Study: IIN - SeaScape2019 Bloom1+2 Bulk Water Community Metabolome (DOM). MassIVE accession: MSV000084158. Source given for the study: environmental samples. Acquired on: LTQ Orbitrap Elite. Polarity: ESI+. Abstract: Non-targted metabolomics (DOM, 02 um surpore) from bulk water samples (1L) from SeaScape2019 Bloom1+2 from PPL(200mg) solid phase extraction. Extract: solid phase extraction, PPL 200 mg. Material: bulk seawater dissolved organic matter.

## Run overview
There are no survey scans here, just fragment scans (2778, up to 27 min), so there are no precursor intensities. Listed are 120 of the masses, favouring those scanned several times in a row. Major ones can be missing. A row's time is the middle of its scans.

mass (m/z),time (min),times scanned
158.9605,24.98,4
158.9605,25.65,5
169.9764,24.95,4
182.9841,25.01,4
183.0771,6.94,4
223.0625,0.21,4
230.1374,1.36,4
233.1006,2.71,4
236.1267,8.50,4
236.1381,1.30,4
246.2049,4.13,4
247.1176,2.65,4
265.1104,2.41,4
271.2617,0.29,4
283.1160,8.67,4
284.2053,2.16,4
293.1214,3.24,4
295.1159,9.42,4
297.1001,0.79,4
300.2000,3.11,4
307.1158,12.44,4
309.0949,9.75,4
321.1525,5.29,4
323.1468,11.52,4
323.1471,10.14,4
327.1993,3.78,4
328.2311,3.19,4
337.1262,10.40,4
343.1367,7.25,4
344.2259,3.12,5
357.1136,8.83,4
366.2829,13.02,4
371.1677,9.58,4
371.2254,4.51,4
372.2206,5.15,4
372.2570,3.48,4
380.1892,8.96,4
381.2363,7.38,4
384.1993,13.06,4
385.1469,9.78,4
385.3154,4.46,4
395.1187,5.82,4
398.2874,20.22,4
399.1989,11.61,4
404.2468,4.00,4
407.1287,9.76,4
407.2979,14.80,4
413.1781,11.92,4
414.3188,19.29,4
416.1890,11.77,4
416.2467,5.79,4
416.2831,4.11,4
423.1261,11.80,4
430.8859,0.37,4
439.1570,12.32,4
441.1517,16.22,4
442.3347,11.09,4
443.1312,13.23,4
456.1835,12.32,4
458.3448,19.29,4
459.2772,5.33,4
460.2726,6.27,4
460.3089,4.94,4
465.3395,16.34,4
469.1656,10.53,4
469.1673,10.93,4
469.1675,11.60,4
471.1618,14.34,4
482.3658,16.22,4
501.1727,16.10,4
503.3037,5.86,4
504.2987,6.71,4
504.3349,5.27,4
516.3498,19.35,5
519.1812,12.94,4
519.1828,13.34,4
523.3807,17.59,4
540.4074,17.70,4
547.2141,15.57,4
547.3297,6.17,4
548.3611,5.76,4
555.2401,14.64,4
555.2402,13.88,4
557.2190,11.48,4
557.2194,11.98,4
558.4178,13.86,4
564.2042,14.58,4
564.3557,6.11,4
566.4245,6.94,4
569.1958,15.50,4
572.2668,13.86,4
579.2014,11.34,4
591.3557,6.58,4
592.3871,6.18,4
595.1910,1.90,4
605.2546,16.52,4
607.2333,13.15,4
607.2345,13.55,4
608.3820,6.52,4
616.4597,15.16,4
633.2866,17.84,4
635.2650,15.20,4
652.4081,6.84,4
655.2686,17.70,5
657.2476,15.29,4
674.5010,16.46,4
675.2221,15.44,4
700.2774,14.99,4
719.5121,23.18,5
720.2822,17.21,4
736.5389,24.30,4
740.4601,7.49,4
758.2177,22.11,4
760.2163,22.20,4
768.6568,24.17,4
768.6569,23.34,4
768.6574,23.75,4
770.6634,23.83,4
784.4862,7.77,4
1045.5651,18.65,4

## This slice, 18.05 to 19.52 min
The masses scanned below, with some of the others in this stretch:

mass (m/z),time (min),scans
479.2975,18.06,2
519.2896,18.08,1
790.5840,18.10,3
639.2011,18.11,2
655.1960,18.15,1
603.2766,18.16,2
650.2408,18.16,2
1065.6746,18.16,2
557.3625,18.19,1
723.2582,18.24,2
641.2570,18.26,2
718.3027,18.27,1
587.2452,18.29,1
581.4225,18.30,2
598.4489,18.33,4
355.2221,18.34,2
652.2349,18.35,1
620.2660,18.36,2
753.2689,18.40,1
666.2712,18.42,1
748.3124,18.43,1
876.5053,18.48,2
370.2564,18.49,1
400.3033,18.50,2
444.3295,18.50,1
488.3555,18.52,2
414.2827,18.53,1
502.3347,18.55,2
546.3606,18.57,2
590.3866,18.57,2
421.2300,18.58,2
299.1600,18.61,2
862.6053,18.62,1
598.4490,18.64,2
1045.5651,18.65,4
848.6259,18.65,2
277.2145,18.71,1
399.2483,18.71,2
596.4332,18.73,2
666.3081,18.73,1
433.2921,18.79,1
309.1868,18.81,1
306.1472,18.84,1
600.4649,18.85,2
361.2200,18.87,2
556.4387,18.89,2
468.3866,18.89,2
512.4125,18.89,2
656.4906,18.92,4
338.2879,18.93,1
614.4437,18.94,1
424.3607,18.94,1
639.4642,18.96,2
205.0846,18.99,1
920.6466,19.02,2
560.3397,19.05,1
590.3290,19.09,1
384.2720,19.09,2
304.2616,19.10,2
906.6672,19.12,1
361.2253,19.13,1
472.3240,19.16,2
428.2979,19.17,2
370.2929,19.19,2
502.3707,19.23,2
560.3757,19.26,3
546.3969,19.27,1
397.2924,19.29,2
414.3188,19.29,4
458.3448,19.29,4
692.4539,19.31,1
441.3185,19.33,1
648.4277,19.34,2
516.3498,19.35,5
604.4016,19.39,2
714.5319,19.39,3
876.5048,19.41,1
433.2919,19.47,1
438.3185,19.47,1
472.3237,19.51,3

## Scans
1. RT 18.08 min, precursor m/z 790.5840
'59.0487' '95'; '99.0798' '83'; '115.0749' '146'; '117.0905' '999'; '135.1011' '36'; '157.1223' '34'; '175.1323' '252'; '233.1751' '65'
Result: [M+NH4]+ of C39H80O14, probably CC(O)COC(C)COC(C)COC(C)COC(C)COC(C)COC(C)COC(C)COC(C)COC(C)COC(C)COC(C)COC(C)CO. Class: Organooxygen compounds.
Peak formulas, by exact mass:
- 59.0487 C3H7O+
- 99.0798 C6H11O+
- 115.0749 C6H11O2+
- 117.0905 C6H13O2+
- 175.1323 C9H19O3+
Candidates for C39H80O14 [M+NH4]+, with the chance of each:
- CC(O)COC(C)COC(C)COC(C)COC(C)COC(C)COC(C)COC(C)COC(C)COC(C)COC(C)COC(C)COC(C)CO (0.75)
- something else (0.25)

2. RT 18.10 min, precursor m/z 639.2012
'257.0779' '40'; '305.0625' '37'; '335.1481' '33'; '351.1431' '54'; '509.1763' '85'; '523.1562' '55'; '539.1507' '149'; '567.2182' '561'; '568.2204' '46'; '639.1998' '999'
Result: C31H36NaO13+; most likely C31H36O13 as [M+Na]+. No structure assigned.
Peak formulas, by exact mass:
- 257.0779 C13H14NaO4+
- 305.0625 C13H14NaO7+
- 335.1481 C18H23O6+
- 351.1431 C18H23O7+
- 509.1763 C26H30NaO9+
- 639.1998 precursor

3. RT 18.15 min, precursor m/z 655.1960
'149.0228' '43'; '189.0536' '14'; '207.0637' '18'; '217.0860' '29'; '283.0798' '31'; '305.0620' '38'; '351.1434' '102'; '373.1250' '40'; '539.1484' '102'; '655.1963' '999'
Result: C31H36NaO14+; most likely C31H36O14 as [M+Na]+. No structure assigned.
Peak formulas, by exact mass:
- 149.0228 C8H5O3+
- 189.0536 C11H9O3+
- 207.0637 C11H11O4+
- 217.0860 C13H13O3+
- 283.0798 C13H15O7+
- 305.0620 C13H14NaO7+
- 351.1434 C18H23O7+
- 373.1250 C18H22NaO7+
- 539.1484 C26H28NaO11+
- 655.1963 precursor

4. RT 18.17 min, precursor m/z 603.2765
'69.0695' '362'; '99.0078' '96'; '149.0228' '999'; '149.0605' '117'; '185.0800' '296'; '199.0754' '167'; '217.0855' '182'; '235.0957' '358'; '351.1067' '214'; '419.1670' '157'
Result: Ion formula probably C32H43O11+.
Peak formulas, by exact mass:
- 69.0695 C5H9+
- 99.0078 C4H3O3+
- 149.0228 C8H5O3+
- 185.0800 C9H13O4+
- 199.0754 C13H11O2+
- 217.0855 C13H13O3+
- 235.0957 C13H15O4+
- 351.1067 C17H19O8+
- 419.1670 C22H27O8+

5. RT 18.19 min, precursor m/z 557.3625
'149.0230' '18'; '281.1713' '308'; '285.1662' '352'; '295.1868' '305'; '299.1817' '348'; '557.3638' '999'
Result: C28H54NaO9+; most likely C28H54O9 as [M+Na]+. No structure assigned.
Peak formulas, by exact mass:
- 149.0230 C8H5O3+
- 281.1713 C14H26NaO4+
- 285.1662 C13H26NaO5+
- 295.1868 C15H28NaO4+
- 299.1817 C14H28NaO5+
- 557.3638 precursor

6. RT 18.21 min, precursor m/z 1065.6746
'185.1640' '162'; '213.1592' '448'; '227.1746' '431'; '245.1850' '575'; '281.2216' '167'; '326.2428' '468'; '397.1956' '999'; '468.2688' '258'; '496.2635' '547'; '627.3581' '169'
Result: Ion formula probably C53H93N8O14+.
Peak formulas, by exact mass:
- 185.1640 C10H21N2O+
- 213.1592 C11H21N2O2+
- 227.1746 C12H23N2O2+
- 245.1850 C12H25N2O3+
- 281.2216 C16H29N2O2+
- 326.2428 C17H32N3O3+

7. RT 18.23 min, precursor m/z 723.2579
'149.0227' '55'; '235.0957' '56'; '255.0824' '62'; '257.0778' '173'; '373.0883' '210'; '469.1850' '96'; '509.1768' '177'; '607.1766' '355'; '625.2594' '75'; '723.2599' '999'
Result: C36H44NaO14+; most likely C36H44O14 as [M+Na]+. No structure assigned.
Peak formulas, by exact mass:
- 149.0227 C8H5O3+
- 235.0957 C13H15O4+
- 255.0824 C10H16NaO6+
- 257.0778 C13H14NaO4+
- 373.0883 C17H18NaO8+
- 469.1850 C26H29O8+
- 607.1766 C30H32NaO12+
- 723.2599 precursor

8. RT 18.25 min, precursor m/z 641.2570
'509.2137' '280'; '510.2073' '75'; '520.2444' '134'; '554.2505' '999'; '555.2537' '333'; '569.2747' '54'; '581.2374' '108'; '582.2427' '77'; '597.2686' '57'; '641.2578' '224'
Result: Losses from the precursor: C2H4O2 to 581.2374. Candidate ion formulas, none certain: C35H37N4O8+ 0.23. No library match.

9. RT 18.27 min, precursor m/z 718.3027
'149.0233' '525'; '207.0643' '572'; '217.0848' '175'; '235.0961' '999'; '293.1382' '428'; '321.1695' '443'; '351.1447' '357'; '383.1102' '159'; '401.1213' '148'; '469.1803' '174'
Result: Elutes with scan 7, and together they fit one molecule, C36H44O14, as [M+Na]+ there and [M+NH4]+ here. The ion is then C36H48NO14+.
Peak formulas, by exact mass:
- 149.0233 C8H5O3+
- 207.0643 C11H11O4+
- 217.0848 C13H13O3+
- 235.0961 C13H15O4+
- 293.1382 C16H21O5+
- 321.1695 C18H25O5+
- 351.1447 C21H21NO4+•
- 383.1102 C21H19O7+
- 401.1213 C21H21O8+

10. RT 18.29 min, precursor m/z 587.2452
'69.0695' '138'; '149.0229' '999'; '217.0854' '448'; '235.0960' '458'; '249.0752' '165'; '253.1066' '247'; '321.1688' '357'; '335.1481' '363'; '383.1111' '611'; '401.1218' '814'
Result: Ion formula probably C31H39O11+.
Peak formulas, by exact mass:
- 69.0695 C5H9+
- 149.0229 C8H5O3+
- 217.0854 C13H13O3+
- 235.0960 C13H15O4+
- 249.0752 C13H13O5+
- 253.1066 C13H17O5+
- 321.1688 C18H25O5+
- 335.1481 C18H23O6+
- 383.1111 C21H19O7+
- 401.1218 C21H21O8+

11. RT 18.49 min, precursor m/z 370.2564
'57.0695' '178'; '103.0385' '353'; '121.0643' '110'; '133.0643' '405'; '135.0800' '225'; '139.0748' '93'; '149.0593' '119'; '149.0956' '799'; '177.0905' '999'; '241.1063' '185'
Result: The ion is C20H36NO5+.
Peak formulas, by exact mass:
- 57.0695 C4H9+
- 103.0385 C4H7O3+
- 121.0643 C8H9O+
- 133.0643 C9H9O+
- 135.0800 C9H11O+
- 139.0748 C8H11O2+
- 149.0593 C9H9O2+
- 149.0956 C10H13O+
- 177.0905 C11H13O2+
- 241.1063 C12H17O5+

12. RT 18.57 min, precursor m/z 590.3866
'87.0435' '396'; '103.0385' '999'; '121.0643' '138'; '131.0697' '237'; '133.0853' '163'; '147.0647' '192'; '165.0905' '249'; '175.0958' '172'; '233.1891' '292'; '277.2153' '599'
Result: C30H56NO10+; most likely C30H52O10 as [M+NH4]+. No structure assigned. Class: Benzene and substituted derivatives.
Peak formulas, by exact mass:
- 87.0435 C4H7O2+
- 103.0385 C4H7O3+
- 121.0643 C8H9O+
- 131.0697 C6H11O3+
- 133.0853 C6H13O3+
- 147.0647 C6H11O4+
- 165.0905 C10H13O2+
- 175.0958 C8H15O4+
- 233.1891 C16H25O+
- 277.2153 C18H29O2+
Candidates for C30H52O10 [M+NH4]+, with the chance of each:
- CC(C)(C)CC(C)(C)c1ccc(OCCOCCOCCOCCOCCOCCOCCOCC(=O)O)cc1 (in silico) (0.18)
- CCCCCCCCc1ccc(OCCOCCOCCOCCOCCOCCOCCOCC(=O)O)cc1 (0.07)
- something else (0.75)

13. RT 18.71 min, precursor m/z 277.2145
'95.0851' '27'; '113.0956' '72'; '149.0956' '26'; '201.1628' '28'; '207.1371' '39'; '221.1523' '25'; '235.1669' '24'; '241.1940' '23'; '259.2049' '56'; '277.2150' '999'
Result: The ion is C18H29O2+.
Peak formulas, by exact mass:
- 95.0851 C7H11+
- 113.0956 C7H13O+
- 149.0956 C10H13O+
- 201.1628 C15H21+ (loss of C3H8O2)
- 207.1371 C13H19O2+ (loss of C5H10)
- 221.1523 C14H21O2+ (loss of C4H8)
- 241.1940 C18H25+ (loss of 2 H2O)
- 259.2049 C18H27O+ (loss of H2O)
- 277.2150 precursor

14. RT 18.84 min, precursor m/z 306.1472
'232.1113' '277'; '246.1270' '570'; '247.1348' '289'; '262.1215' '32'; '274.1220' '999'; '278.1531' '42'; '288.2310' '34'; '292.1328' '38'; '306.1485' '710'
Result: The ion is C20H20NO2+.
Peak formulas, by exact mass:
- 232.1113 C17H14N+ (loss of C3H6O2)
- 246.1270 C18H16N+ (loss of C2H4O2)
- 247.1348 C18H17N+•
- 274.1220 C19H16NO+ (loss of CH4O)
- 278.1531 C19H20NO+ (loss of CO)
- 306.1485 precursor

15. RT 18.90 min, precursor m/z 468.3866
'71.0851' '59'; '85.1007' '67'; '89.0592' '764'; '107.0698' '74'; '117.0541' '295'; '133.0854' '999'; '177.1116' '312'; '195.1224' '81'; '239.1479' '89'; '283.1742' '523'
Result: C24H54NO7+; most likely C24H50O7 as [M+NH4]+. No structure assigned. Class: Organooxygen compounds.
Peak formulas, by exact mass:
- 71.0851 C5H11+
- 85.1007 C6H13+
- 107.0698 C4H11O3+
- 117.0541 C5H9O3+
- 195.1224 C8H19O5+
- 239.1479 C10H23O6+
- 283.1742 C12H27O7+
Candidates for C24H50O7 [M+NH4]+, with the chance of each:
- Hexaethylene glycol monododecyl ether, CCCCCCCCCCCCOCCOCCOCCOCCOCCOCCO (0.38)
- CCCCCCCCCCC(C)OCCOCCOCCOCCOCCOCCO (in silico) (0.05)
- something else (0.57)

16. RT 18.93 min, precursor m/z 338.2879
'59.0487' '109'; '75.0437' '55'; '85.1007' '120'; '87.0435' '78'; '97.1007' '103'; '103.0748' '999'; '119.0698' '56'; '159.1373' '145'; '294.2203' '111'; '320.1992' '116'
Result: Fragments with one fitting formula: 119.0698 C5H11O3+, 103.0748 C5H11O2+, 97.1007 C7H13+, 87.0435 C4H7O2+, 85.1007 C6H13+, 75.0437 C3H7O2+, 59.0487 C3H7O+. No confident formula. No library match.

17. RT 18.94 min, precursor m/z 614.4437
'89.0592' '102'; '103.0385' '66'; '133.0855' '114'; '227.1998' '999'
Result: Likely CCCCCCCCCCCC(=O)OCCOCCOCCOCCOCCOCCOCCOCCOCCO or a close isomer (C30H60O11, [M+NH4]+). Class: Fatty Acyls.
Peak formulas, by exact mass:
- 89.0592 C4H9O2+
- 103.0385 C4H7O3+
- 133.0855 C6H13O3+
- 227.1998 C14H27O2+

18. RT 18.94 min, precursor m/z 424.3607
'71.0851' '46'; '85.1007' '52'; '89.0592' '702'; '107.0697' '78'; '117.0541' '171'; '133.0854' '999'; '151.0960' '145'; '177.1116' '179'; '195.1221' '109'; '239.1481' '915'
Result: Likely Laureth-5, CCCCCCCCCCCCOCCOCCOCCOCCOCCO or a close isomer (C22H46O6, [M+NH4]+). Class: Organooxygen compounds.
Peak formulas, by exact mass:
- 71.0851 C5H11+
- 85.1007 C6H13+
- 107.0697 C4H11O3+
- 117.0541 C5H9O3+
- 151.0960 C6H15O4+
- 195.1221 C8H19O5+
- 239.1481 C10H23O6+
Candidates for C22H46O6 [M+NH4]+, with the chance of each:
- Laureth-5, CCCCCCCCCCCCOCCOCCOCCOCCOCCO (0.48)
- CCCCCCCCCCC(C)OCCOCCOCCOCCOCCO (0.17)
- CCCCCCCCCC(CC)OCCOCCOCCOCCOCCO (0.09)
- CCCCCCCC(CCCC)OCCOCCOCCOCCOCCO (0.04)
- something else (0.22)

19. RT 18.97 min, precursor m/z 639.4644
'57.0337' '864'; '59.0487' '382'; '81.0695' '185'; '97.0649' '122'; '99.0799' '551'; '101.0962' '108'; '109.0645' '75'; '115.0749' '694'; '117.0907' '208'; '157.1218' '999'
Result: Ion formula probably C33H67O11+. Class: Organooxygen compounds.
Peak formulas, by exact mass:
- 57.0337 C3H5O+
- 59.0487 C3H7O+
- 81.0695 C6H9+
- 97.0649 C6H9O+
- 99.0799 C6H11O+
- 101.0962 C6H13O+
- 109.0645 C7H9O+
- 115.0749 C6H11O2+
- 117.0907 C6H13O2+
- 157.1218 C9H17O2+
Candidates, with the chance of each:
- PPG (11), CC(O)COC(C)COC(C)COC(C)COC(C)COC(C)COC(C)COC(C)COC(C)COC(C)COC(C)CO as [M+H-H2O]+ (0.08)
- C=CCOCC(C)OCC(C)OCC(C)OCC(C)OCC(C)OCC(C)OCC(C)OCC(C)OCC(C)OCC(C)O as [M+H]+ (in silico) (0.06)
- C=CCOC(C)COC(C)COC(C)COC(C)COC(C)COC(C)COC(C)COC(C)COC(C)COC(C)CO as [M+H]+ (in silico) (0.06)
- something else (0.80)

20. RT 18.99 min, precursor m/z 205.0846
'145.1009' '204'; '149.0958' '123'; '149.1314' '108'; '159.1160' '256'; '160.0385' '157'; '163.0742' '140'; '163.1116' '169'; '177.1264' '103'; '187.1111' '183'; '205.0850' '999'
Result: Ion formula probably C12H13O3+.

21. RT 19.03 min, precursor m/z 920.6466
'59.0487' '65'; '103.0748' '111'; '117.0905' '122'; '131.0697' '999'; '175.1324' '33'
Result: Ion formula probably C45H94NO17+.
Peak formulas, by exact mass:
- 59.0487 C3H7O+
- 103.0748 C5H11O2+
- 117.0905 C6H13O2+
- 131.0697 C6H11O3+
Candidates for C45H90O17 [M+NH4]+, with the chance of each:
- CC(O)COC(C)COC(C)COC(C)COC(C)COC(C)COC(C)COC(C)COC(C)COC(C)COC(C)COC(C)COC(C)COC(C)COC(C)C(=O)O (in silico) (0.12)
- CC(O)COC(C)COC(C)COC(C)COC(C)COC(C)COC(C)COC(C)COC(C)COC(C)COC(C)COC(C)COC(C)COC(C)COCCC(=O)O (0.05)
- something else (0.83)

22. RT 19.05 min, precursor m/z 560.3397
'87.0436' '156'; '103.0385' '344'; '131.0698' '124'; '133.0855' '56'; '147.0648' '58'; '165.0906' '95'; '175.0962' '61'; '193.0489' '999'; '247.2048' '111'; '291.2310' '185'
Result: The ion is C28H50NO10+.
Peak formulas, by exact mass:
- 87.0436 C4H7O2+
- 103.0385 C4H7O3+
- 131.0698 C6H11O3+
- 133.0855 C6H13O3+
- 147.0648 C6H11O4+
- 165.0906 C10H13O2+
- 175.0962 C8H15O4+
- 193.0489 C10H9O4+
- 247.2048 C17H27O+
- 291.2310 C19H31O2+

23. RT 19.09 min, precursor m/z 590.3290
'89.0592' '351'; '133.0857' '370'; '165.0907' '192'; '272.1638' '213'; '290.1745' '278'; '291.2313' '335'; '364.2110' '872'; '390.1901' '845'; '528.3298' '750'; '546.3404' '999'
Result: C32H48NO9+; most likely C32H47NO9 as [M+H]+. No structure assigned.
Peak formulas, by exact mass:
- 165.0907 C10H13O2+
- 272.1638 C17H22NO2+
- 290.1745 C17H24NO3+
- 291.2313 C19H31O2+
- 364.2110 C20H30NO5+
- 390.1901 C21H28NO6+
- 528.3298 C31H46NO6+ (loss of CH2O3)
- 546.3404 C31H48NO7+ (loss of CO2)

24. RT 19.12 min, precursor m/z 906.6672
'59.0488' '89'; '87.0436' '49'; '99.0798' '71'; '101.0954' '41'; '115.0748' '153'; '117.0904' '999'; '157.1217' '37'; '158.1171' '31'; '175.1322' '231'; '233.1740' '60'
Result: [M+NH4]+ of C45H92O16, probably CC(O)COC(C)COC(C)COC(C)COC(C)COC(C)COC(C)COC(C)COC(C)COC(C)COC(C)COC(C)COC(C)COC(C)COC(C)CO. Class: Organooxygen compounds.
Peak formulas, by exact mass:
- 59.0488 C3H7O+
- 87.0436 C4H7O2+
- 99.0798 C6H11O+
- 101.0954 C6H13O+
- 115.0748 C6H11O2+
- 117.0904 C6H13O2+
- 175.1322 C9H19O3+
- 233.1740 C12H25O4+
Candidates for C45H92O16 [M+NH4]+, with the chance of each:
- CC(O)COC(C)COC(C)COC(C)COC(C)COC(C)COC(C)COC(C)COC(C)COC(C)COC(C)COC(C)COC(C)COC(C)COC(C)CO (0.76)
- something else (0.24)

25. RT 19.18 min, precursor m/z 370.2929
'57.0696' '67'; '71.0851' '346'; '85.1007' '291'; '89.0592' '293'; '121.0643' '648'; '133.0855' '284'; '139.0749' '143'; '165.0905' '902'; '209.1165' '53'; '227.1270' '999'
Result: C21H40NO4+; most likely C21H36O4 as [M+NH4]+. No structure assigned. Class: Phenol ethers.
Peak formulas, by exact mass:
- 57.0696 C4H9+
- 71.0851 C5H11+
- 85.1007 C6H13+
- 121.0643 C8H9O+
- 139.0749 C8H11O2+
- 165.0905 C10H13O2+
- 227.1270 C12H19O4+
Candidates for C21H36O4 [M+NH4]+, with the chance of each:
- CCCCCCC(C)(C)c1ccc(OCCOCCOCCO)cc1 (0.29)
- something else (0.71)

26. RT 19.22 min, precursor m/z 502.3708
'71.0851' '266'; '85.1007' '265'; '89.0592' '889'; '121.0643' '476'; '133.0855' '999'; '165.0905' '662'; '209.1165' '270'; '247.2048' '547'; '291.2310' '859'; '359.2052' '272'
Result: The ion is C27H52NO7+. Class: Benzene and substituted derivatives.
Peak formulas, by exact mass:
- 71.0851 C5H11+
- 85.1007 C6H13+
- 121.0643 C8H9O+
- 165.0905 C10H13O2+
- 209.1165 C12H17O3+
- 247.2048 C17H27O+
- 359.2052 C18H31O7+

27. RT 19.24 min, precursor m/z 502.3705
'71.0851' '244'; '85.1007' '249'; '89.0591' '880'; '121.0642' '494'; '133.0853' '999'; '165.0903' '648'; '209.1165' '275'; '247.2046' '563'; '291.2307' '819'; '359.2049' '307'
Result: The ion is C27H52NO7+. Class: Benzene and substituted derivatives.
Peak formulas, by exact mass:
- 71.0851 C5H11+
- 85.1007 C6H13+
- 121.0642 C8H9O+
- 165.0903 C10H13O2+
- 209.1165 C12H17O3+
- 247.2046 C17H27O+
- 359.2049 C18H31O7+

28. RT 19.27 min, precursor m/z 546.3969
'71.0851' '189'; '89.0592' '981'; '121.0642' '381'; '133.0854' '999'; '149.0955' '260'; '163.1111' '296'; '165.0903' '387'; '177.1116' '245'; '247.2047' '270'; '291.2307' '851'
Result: Tentatively CCCCCCCCCc1ccc(OCCOCCOCCOCCOCCOCCOCCO)cc1 or a related isomer (C29H52O8, [M+NH4]+). Class: Benzene and substituted derivatives.
Peak formulas, by exact mass:
- 71.0851 C5H11+
- 121.0642 C8H9O+
- 149.0955 C10H13O+
- 163.1111 C11H15O+
- 165.0903 C10H13O2+
- 247.2047 C17H27O+
- 291.2307 C19H31O2+
Candidates for C29H52O8 [M+NH4]+, with the chance of each:
- CCCCCCCCCc1ccc(OCCOCCOCCOCCOCCOCCOCCO)cc1 (0.22)
- CCCCCCC(C)(C)c1ccc(OCCOCCOCCOCCOCCOCCOCCO)cc1 (0.18)
- something else (0.60)

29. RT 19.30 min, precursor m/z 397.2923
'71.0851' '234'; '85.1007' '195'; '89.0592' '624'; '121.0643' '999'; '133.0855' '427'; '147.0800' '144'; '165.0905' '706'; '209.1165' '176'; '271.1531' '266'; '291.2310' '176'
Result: C23H41O5+; most likely C23H40O5 as [M+H]+. No structure assigned.
Peak formulas, by exact mass:
- 71.0851 C5H11+
- 85.1007 C6H13+
- 121.0643 C8H9O+
- 147.0800 C10H11O+
- 165.0905 C10H13O2+
- 209.1165 C12H17O3+
- 271.1531 C14H23O5+
- 291.2310 C19H31O2+
Candidates for C23H40O5 [M+H]+, with the chance of each:
- CCCCCCC(C)(C)c1ccc(OCCOCCOCCOCCO)cc1 (0.17)
- nonoxynol 4, CCCCCCCCCc1ccc(OCCOCCOCCOCCO)cc1 (0.15)
- something else (0.68)

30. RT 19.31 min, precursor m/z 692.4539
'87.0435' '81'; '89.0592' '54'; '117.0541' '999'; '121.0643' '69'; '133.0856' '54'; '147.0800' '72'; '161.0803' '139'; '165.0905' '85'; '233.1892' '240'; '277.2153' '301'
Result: C35H66NO12+; most likely C35H62O12 as [M+NH4]+. No structure assigned. Class: Benzene and substituted derivatives.
Peak formulas, by exact mass:
- 87.0435 C4H7O2+
- 89.0592 C4H9O2+
- 117.0541 C5H9O3+
- 121.0643 C8H9O+
- 133.0856 C6H13O3+
- 147.0800 C10H11O+
- 161.0803 C7H13O4+
- 165.0905 C10H13O2+
- 233.1892 C16H25O+
- 277.2153 C18H29O2+
Candidates for C35H62O12 [M+NH4]+, with the chance of each:
- COC(=O)COCCOCCOCCOCCOCCOCCOCCOCCOCCOc1ccc(C(C)(C)CC(C)(C)C)cc1 (in silico) (0.20)
- CCCCCCCCc1ccc(OCCOCCOCCOCCOCCOCCOCCOCCOCCOCC(=O)OC)cc1 (0.06)
- something else (0.74)

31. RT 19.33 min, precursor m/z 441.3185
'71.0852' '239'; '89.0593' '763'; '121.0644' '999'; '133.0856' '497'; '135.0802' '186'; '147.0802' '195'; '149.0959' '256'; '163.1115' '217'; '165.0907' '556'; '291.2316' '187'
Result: Tentatively CCCCCCCCCc1ccc(OCCOCCOCCOCCOCCO)cc1 or a related isomer (C25H44O6, [M+H]+).
Peak formulas, by exact mass:
- 71.0852 C5H11+
- 121.0644 C8H9O+
- 135.0802 C9H11O+
- 147.0802 C10H11O+
- 149.0959 C10H13O+
- 163.1115 C11H15O+
- 165.0907 C10H13O2+
- 291.2316 C19H31O2+
Candidates for C25H44O6 [M+H]+, with the chance of each:
- CCCCCCCCCc1ccc(OCCOCCOCCOCCOCCO)cc1 (0.28)
- CCCCCCC(C)(C)c1ccc(OCCOCCOCCOCCOCCO)cc1 (0.14)
- something else (0.58)

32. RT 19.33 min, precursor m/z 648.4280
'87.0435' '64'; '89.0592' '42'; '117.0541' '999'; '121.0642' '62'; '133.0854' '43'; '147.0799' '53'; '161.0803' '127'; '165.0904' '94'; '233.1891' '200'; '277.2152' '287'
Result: C33H62NO11+; most likely C33H58O11 as [M+NH4]+. No structure assigned. Class: Benzene and substituted derivatives.
Peak formulas, by exact mass:
- 87.0435 C4H7O2+
- 89.0592 C4H9O2+
- 117.0541 C5H9O3+
- 121.0642 C8H9O+
- 133.0854 C6H13O3+
- 147.0799 C10H11O+
- 161.0803 C7H13O4+
- 165.0904 C10H13O2+
- 233.1891 C16H25O+
- 277.2152 C18H29O2+
Candidates for C33H58O11 [M+NH4]+, with the chance of each:
- COC(=O)COCCOCCOCCOCCOCCOCCOCCOCCOc1ccc(C(C)(C)CC(C)(C)C)cc1 (in silico) (0.19)
- CCCCCCCCc1ccc(OCCOCCOCCOCCOCCOCCOCCOCCOCC(=O)OC)cc1 (0.04)
- something else (0.77)

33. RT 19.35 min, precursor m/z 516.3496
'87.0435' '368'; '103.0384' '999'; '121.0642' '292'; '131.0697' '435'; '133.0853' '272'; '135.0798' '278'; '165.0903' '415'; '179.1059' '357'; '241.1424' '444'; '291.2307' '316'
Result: Tentatively CCCCCCCCCc1ccc(OCCOCCOCCOCCOCCOCC(=O)O)cc1 or a related isomer (C27H46O8, [M+NH4]+).
Peak formulas, by exact mass:
- 87.0435 C4H7O2+
- 103.0384 C4H7O3+
- 121.0642 C8H9O+
- 131.0697 C6H11O3+
- 135.0798 C9H11O+
- 165.0903 C10H13O2+
- 179.1059 C11H15O2+
- 241.1424 C13H21O4+
- 291.2307 C19H31O2+
Candidates for C27H46O8 [M+NH4]+, with the chance of each:
- CCCCCCCCCc1ccc(OCCOCCOCCOCCOCCOCC(=O)O)cc1 (0.42)
- CCC(C)CCC(CC)c1ccc(OCCOCCOCCOCCOCCOCC(=O)O)cc1 (0.08)
- something else (0.50)

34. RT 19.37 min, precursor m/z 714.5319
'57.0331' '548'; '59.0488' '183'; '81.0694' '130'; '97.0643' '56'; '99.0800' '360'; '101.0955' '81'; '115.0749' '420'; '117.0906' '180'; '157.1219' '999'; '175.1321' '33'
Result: Ion formula probably C36H76NO12+.
Peak formulas, by exact mass:
- 57.0331 C3H5O+
- 59.0488 C3H7O+
- 81.0694 C6H9+
- 97.0643 C6H9O+
- 99.0800 C6H11O+
- 101.0955 C6H13O+
- 115.0749 C6H11O2+
- 117.0906 C6H13O2+
- 157.1219 C9H17O2+
Candidates for C36H72O12 [M+NH4]+, with the chance of each:
- C=CCOCC(C)OCC(C)OCC(C)OCC(C)OCC(C)OCC(C)OCC(C)OCC(C)OCC(C)OCC(C)OCC(C)O (in silico) (0.14)
- something else (0.86)

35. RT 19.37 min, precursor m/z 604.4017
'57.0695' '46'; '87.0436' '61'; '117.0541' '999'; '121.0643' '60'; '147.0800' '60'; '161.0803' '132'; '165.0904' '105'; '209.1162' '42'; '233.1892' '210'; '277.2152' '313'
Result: C31H58NO10+; most likely C31H54O10 as [M+NH4]+. No structure assigned. Class: Benzene and substituted derivatives.
Peak formulas, by exact mass:
- 57.0695 C4H9+
- 87.0436 C4H7O2+
- 117.0541 C5H9O3+
- 121.0643 C8H9O+
- 147.0800 C10H11O+
- 161.0803 C7H13O4+
- 165.0904 C10H13O2+
- 209.1162 C12H17O3+
- 233.1892 C16H25O+
- 277.2152 C18H29O2+
Candidates for C31H54O10 [M+NH4]+, with the chance of each:
- COC(=O)COCCOCCOCCOCCOCCOCCOCCOc1ccc(C(C)(C)CC(C)(C)C)cc1 (in silico) (0.17)
- CCCCCCCCc1ccc(OCCOCCOCCOCCOCCOCCOCCOCC(=O)OC)cc1 (0.10)
- something else (0.73)

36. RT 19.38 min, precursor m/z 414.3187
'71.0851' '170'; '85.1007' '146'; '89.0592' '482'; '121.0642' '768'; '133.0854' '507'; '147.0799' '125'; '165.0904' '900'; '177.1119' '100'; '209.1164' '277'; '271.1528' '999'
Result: Comes out with scan 29, and together they fit one molecule, C23H40O5, as [M+H]+ there and [M+NH4]+ here. So this ion is probably C23H44NO5+.
Peak formulas, by exact mass:
- 71.0851 C5H11+
- 85.1007 C6H13+
- 121.0642 C8H9O+
- 147.0799 C10H11O+
- 165.0904 C10H13O2+
- 209.1164 C12H17O3+
- 271.1528 C14H23O5+

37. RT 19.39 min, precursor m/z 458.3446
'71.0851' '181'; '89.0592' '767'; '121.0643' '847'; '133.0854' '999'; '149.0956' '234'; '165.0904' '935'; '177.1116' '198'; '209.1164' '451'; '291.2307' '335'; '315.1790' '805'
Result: Elutes with scan 31, and the two masses fit one molecule, C25H44O6, as [M+H]+ there and [M+NH4]+ here. That would make the ion C25H48NO6+.
Peak formulas, by exact mass:
- 71.0851 C5H11+
- 121.0643 C8H9O+
- 149.0956 C10H13O+
- 165.0904 C10H13O2+
- 209.1164 C12H17O3+
- 315.1790 C16H27O6+
Candidates for C25H44O6 [M+NH4]+, with the chance of each:
- CCCCCCC(C)(C)c1ccc(OCCOCCOCCOCCOCCO)cc1 (0.28)
- CCCCCCCCCc1ccc(OCCOCCOCCOCCOCCO)cc1 (0.14)
- something else (0.58)

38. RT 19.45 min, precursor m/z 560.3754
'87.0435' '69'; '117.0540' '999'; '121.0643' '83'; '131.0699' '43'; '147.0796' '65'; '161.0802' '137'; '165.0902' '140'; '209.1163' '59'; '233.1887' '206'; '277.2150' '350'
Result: C29H54NO9+; most likely C29H50O9 as [M+NH4]+. No structure assigned. Class: Benzene and substituted derivatives.
Peak formulas, by exact mass:
- 87.0435 C4H7O2+
- 117.0540 C5H9O3+
- 121.0643 C8H9O+
- 131.0699 C6H11O3+
- 147.0796 C10H11O+
- 161.0802 C7H13O4+
- 165.0902 C10H13O2+
- 209.1163 C12H17O3+
- 233.1887 C16H25O+
- 277.2150 C18H29O2+
Candidates for C29H50O9 [M+NH4]+, with the chance of each:
- COC(=O)COCCOCCOCCOCCOCCOCCOc1ccc(C(C)(C)CC(C)(C)C)cc1 (in silico) (0.22)
- CCCCCCCCc1ccc(OCCOCCOCCOCCOCCOCCOCC(=O)OC)cc1 (0.04)
- something else (0.74)

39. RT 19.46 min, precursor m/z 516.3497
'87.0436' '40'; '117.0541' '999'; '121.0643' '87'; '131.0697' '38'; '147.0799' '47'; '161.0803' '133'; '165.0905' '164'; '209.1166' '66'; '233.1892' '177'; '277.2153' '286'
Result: C27H50NO8+; most likely C27H46O8 as [M+NH4]+. No structure assigned. Class: Benzene and substituted derivatives.
Peak formulas, by exact mass:
- 117.0541 C5H9O3+
- 121.0643 C8H9O+
- 147.0799 C10H11O+
- 161.0803 C7H13O4+
- 165.0905 C10H13O2+
- 209.1166 C12H17O3+
- 233.1892 C16H25O+
- 277.2153 C18H29O2+
Candidates for C27H46O8 [M+NH4]+, with the chance of each:
- COC(=O)COCCOCCOCCOCCOCCOc1ccc(C(C)(C)CC(C)(C)C)cc1 (in silico) (0.23)
- something else (0.77)

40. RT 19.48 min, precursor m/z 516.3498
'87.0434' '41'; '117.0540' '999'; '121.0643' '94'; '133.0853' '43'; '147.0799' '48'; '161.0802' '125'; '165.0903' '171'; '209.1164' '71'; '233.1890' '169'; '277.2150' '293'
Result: C27H50NO8+; most likely C27H46O8 as [M+NH4]+. No structure assigned. Class: Benzene and substituted derivatives.
Peak formulas, by exact mass:
- 87.0434 C4H7O2+
- 117.0540 C5H9O3+
- 121.0643 C8H9O+
- 147.0799 C10H11O+
- 161.0802 C7H13O4+
- 165.0903 C10H13O2+
- 209.1164 C12H17O3+
- 233.1890 C16H25O+
- 277.2150 C18H29O2+
Candidates for C27H46O8 [M+NH4]+, with the chance of each:
- COC(=O)COCCOCCOCCOCCOCCOc1ccc(C(C)(C)CC(C)(C)C)cc1 (in silico) (0.23)
- something else (0.77)

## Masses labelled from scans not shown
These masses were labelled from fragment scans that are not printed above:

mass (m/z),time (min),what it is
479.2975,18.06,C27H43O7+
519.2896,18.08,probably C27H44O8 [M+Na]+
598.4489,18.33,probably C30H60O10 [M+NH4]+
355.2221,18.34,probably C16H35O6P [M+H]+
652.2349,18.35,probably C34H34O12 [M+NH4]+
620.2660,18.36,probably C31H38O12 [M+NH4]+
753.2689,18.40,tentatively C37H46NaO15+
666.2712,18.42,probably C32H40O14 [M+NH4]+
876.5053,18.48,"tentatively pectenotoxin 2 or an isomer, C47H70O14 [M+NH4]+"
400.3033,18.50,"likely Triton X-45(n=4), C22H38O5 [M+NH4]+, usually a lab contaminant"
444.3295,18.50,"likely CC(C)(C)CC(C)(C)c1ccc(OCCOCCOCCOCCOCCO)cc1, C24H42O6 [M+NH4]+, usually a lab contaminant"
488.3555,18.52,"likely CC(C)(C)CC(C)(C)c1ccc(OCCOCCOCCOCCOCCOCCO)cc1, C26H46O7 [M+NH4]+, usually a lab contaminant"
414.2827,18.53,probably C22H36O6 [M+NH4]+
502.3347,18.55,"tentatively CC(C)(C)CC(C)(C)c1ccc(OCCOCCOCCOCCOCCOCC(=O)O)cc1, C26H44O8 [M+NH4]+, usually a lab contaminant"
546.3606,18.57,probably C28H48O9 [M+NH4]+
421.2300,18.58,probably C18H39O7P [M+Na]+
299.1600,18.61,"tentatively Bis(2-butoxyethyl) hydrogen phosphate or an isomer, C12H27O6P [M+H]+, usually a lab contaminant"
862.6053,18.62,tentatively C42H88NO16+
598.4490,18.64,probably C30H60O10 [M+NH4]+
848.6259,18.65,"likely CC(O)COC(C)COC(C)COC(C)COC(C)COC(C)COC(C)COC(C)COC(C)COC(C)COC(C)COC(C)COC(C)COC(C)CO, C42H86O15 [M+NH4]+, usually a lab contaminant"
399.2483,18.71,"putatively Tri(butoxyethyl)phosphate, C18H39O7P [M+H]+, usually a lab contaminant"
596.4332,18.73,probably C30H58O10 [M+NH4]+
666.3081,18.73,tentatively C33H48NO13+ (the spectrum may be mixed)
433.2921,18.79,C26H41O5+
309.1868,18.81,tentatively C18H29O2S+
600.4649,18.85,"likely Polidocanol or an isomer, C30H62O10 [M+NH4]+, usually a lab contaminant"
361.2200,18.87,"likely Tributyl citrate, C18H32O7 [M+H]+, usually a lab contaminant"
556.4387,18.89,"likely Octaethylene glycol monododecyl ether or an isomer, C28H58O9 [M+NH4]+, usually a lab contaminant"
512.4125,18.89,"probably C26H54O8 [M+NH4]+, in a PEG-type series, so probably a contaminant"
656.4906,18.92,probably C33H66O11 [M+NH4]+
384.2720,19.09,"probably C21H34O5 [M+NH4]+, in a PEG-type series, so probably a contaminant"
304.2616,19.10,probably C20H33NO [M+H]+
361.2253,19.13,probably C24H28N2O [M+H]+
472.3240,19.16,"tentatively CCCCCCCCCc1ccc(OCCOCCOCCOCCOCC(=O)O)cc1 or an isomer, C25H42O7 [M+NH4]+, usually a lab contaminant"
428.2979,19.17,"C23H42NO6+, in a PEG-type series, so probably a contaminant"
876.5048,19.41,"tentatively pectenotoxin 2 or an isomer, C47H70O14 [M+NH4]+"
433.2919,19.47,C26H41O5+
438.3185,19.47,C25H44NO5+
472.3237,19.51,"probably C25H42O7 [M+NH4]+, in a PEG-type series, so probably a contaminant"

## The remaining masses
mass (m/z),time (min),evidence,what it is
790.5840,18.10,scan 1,"likely CC(O)COC(C)COC(C)COC(C)COC(C)COC(C)COC(C)COC(C)COC(C)COC(C)COC(C)COC(C)COC(C)CO, C39H80O14 [M+NH4]+, usually a lab contaminant"
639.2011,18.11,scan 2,probably C31H36O13 [M+Na]+
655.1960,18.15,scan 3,probably C31H36O14 [M+Na]+
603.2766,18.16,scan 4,tentatively C32H43O11+
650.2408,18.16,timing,probably [M+NH4]+ of the molecule that gives 655.1960 (C31H36O14)
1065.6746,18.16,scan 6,tentatively C53H93N8O14+
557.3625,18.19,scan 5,probably C28H54O9 [M+Na]+
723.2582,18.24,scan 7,probably C36H44O14 [M+Na]+
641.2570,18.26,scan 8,no label
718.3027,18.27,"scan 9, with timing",probably [M+NH4]+ of the molecule that gives 723.2582 (C36H44O14)
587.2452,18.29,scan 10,tentatively C31H39O11+
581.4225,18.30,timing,probably [M+H]+ of the molecule that gives 598.4489 (C30H60O10)
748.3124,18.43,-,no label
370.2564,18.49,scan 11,C20H36NO5+
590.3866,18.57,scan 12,probably C30H52O10 [M+NH4]+
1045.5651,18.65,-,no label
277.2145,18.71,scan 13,C18H29O2+
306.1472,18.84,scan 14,C20H20NO2+
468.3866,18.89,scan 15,"probably C24H50O7 [M+NH4]+, in a PEG-type series, so probably a contaminant"
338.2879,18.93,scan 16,no label
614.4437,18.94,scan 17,"likely CCCCCCCCCCCC(=O)OCCOCCOCCOCCOCCOCCOCCOCCOCCO or an isomer, C30H60O11 [M+NH4]+, usually a lab contaminant"
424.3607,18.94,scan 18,"likely Laureth-5 or an isomer, C22H46O6 [M+NH4]+, usually a lab contaminant"
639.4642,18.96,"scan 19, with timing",probably [M+H]+ of the molecule that gives 656.4906 (C33H66O11)
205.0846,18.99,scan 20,tentatively C12H13O3+
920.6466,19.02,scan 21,tentatively C45H94NO17+
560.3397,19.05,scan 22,C28H50NO10+
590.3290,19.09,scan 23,probably C32H47NO9 [M+H]+
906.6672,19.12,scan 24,"likely CC(O)COC(C)COC(C)COC(C)COC(C)COC(C)COC(C)COC(C)COC(C)COC(C)COC(C)COC(C)COC(C)COC(C)COC(C)CO, C45H92O16 [M+NH4]+, usually a lab contaminant"
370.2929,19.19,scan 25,"probably C21H36O4 [M+NH4]+, in a PEG-type series, so probably a contaminant"
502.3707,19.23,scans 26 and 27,"C27H52NO7+, in a PEG-type series, so probably a contaminant"
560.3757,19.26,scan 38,"probably C29H50O9 [M+NH4]+, in a PEG-type series, so probably a contaminant"
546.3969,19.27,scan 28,"tentatively CCCCCCCCCc1ccc(OCCOCCOCCOCCOCCOCCOCCO)cc1 or an isomer, C29H52O8 [M+NH4]+, usually a lab contaminant"
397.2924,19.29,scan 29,probably C23H40O5 [M+H]+
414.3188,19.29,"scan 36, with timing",probably [M+NH4]+ of the molecule that gives 397.2924 (C23H40O5)
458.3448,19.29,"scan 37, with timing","probably [M+NH4]+ of the molecule that gives 441.3185 (tentatively CCCCCCCCCc1ccc(OCCOCCOCCOCCOCCO)cc1 or an isomer), usually a lab contaminant"
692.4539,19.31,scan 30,"probably C35H62O12 [M+NH4]+, in a PEG-type series, so probably a contaminant"
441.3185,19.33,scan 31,"tentatively CCCCCCCCCc1ccc(OCCOCCOCCOCCOCCO)cc1 or an isomer, C25H44O6 [M+H]+, usually a lab contaminant"
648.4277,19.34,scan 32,"probably C33H58O11 [M+NH4]+, in a PEG-type series, so probably a contaminant"
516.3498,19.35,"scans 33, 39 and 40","tentatively CCCCCCCCCc1ccc(OCCOCCOCCOCCOCCOCC(=O)O)cc1 or an isomer, C27H46O8 [M+NH4]+, usually a lab contaminant"
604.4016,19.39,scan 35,"probably C31H54O10 [M+NH4]+, in a PEG-type series, so probably a contaminant"
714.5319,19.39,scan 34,tentatively C36H76NO12+

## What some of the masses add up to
- At 18.15 min, 2 masses probably come from one molecule, C31H36O14: 655.1960 [M+Na]+ and 650.2408 [M+NH4]+.
- At 18.24 min, 2 masses probably come from one molecule, C36H44O14: 723.2582 [M+Na]+ and 718.3027 [M+NH4]+.
- At 18.33 min, 2 masses probably come from one molecule, C30H60O10: 598.4489 [M+NH4]+ and 581.4225 [M+H]+.
- At 18.92 min, 2 masses probably come from one molecule, C33H66O11: 656.4906 [M+NH4]+ and 639.4642 [M+H]+.
- At 19.29 min, 2 masses probably come from one molecule, C23H40O5: 397.2924 [M+H]+ and 414.3188 [M+NH4]+.
- At 19.33 min, 2 masses probably come from one molecule, tentatively CCCCCCCCCc1ccc(OCCOCCOCCOCCOCCO)cc1 or an isomer (C25H44O6), usually a lab contaminant: 441.3185 [M+H]+ and 458.3448 [M+NH4]+.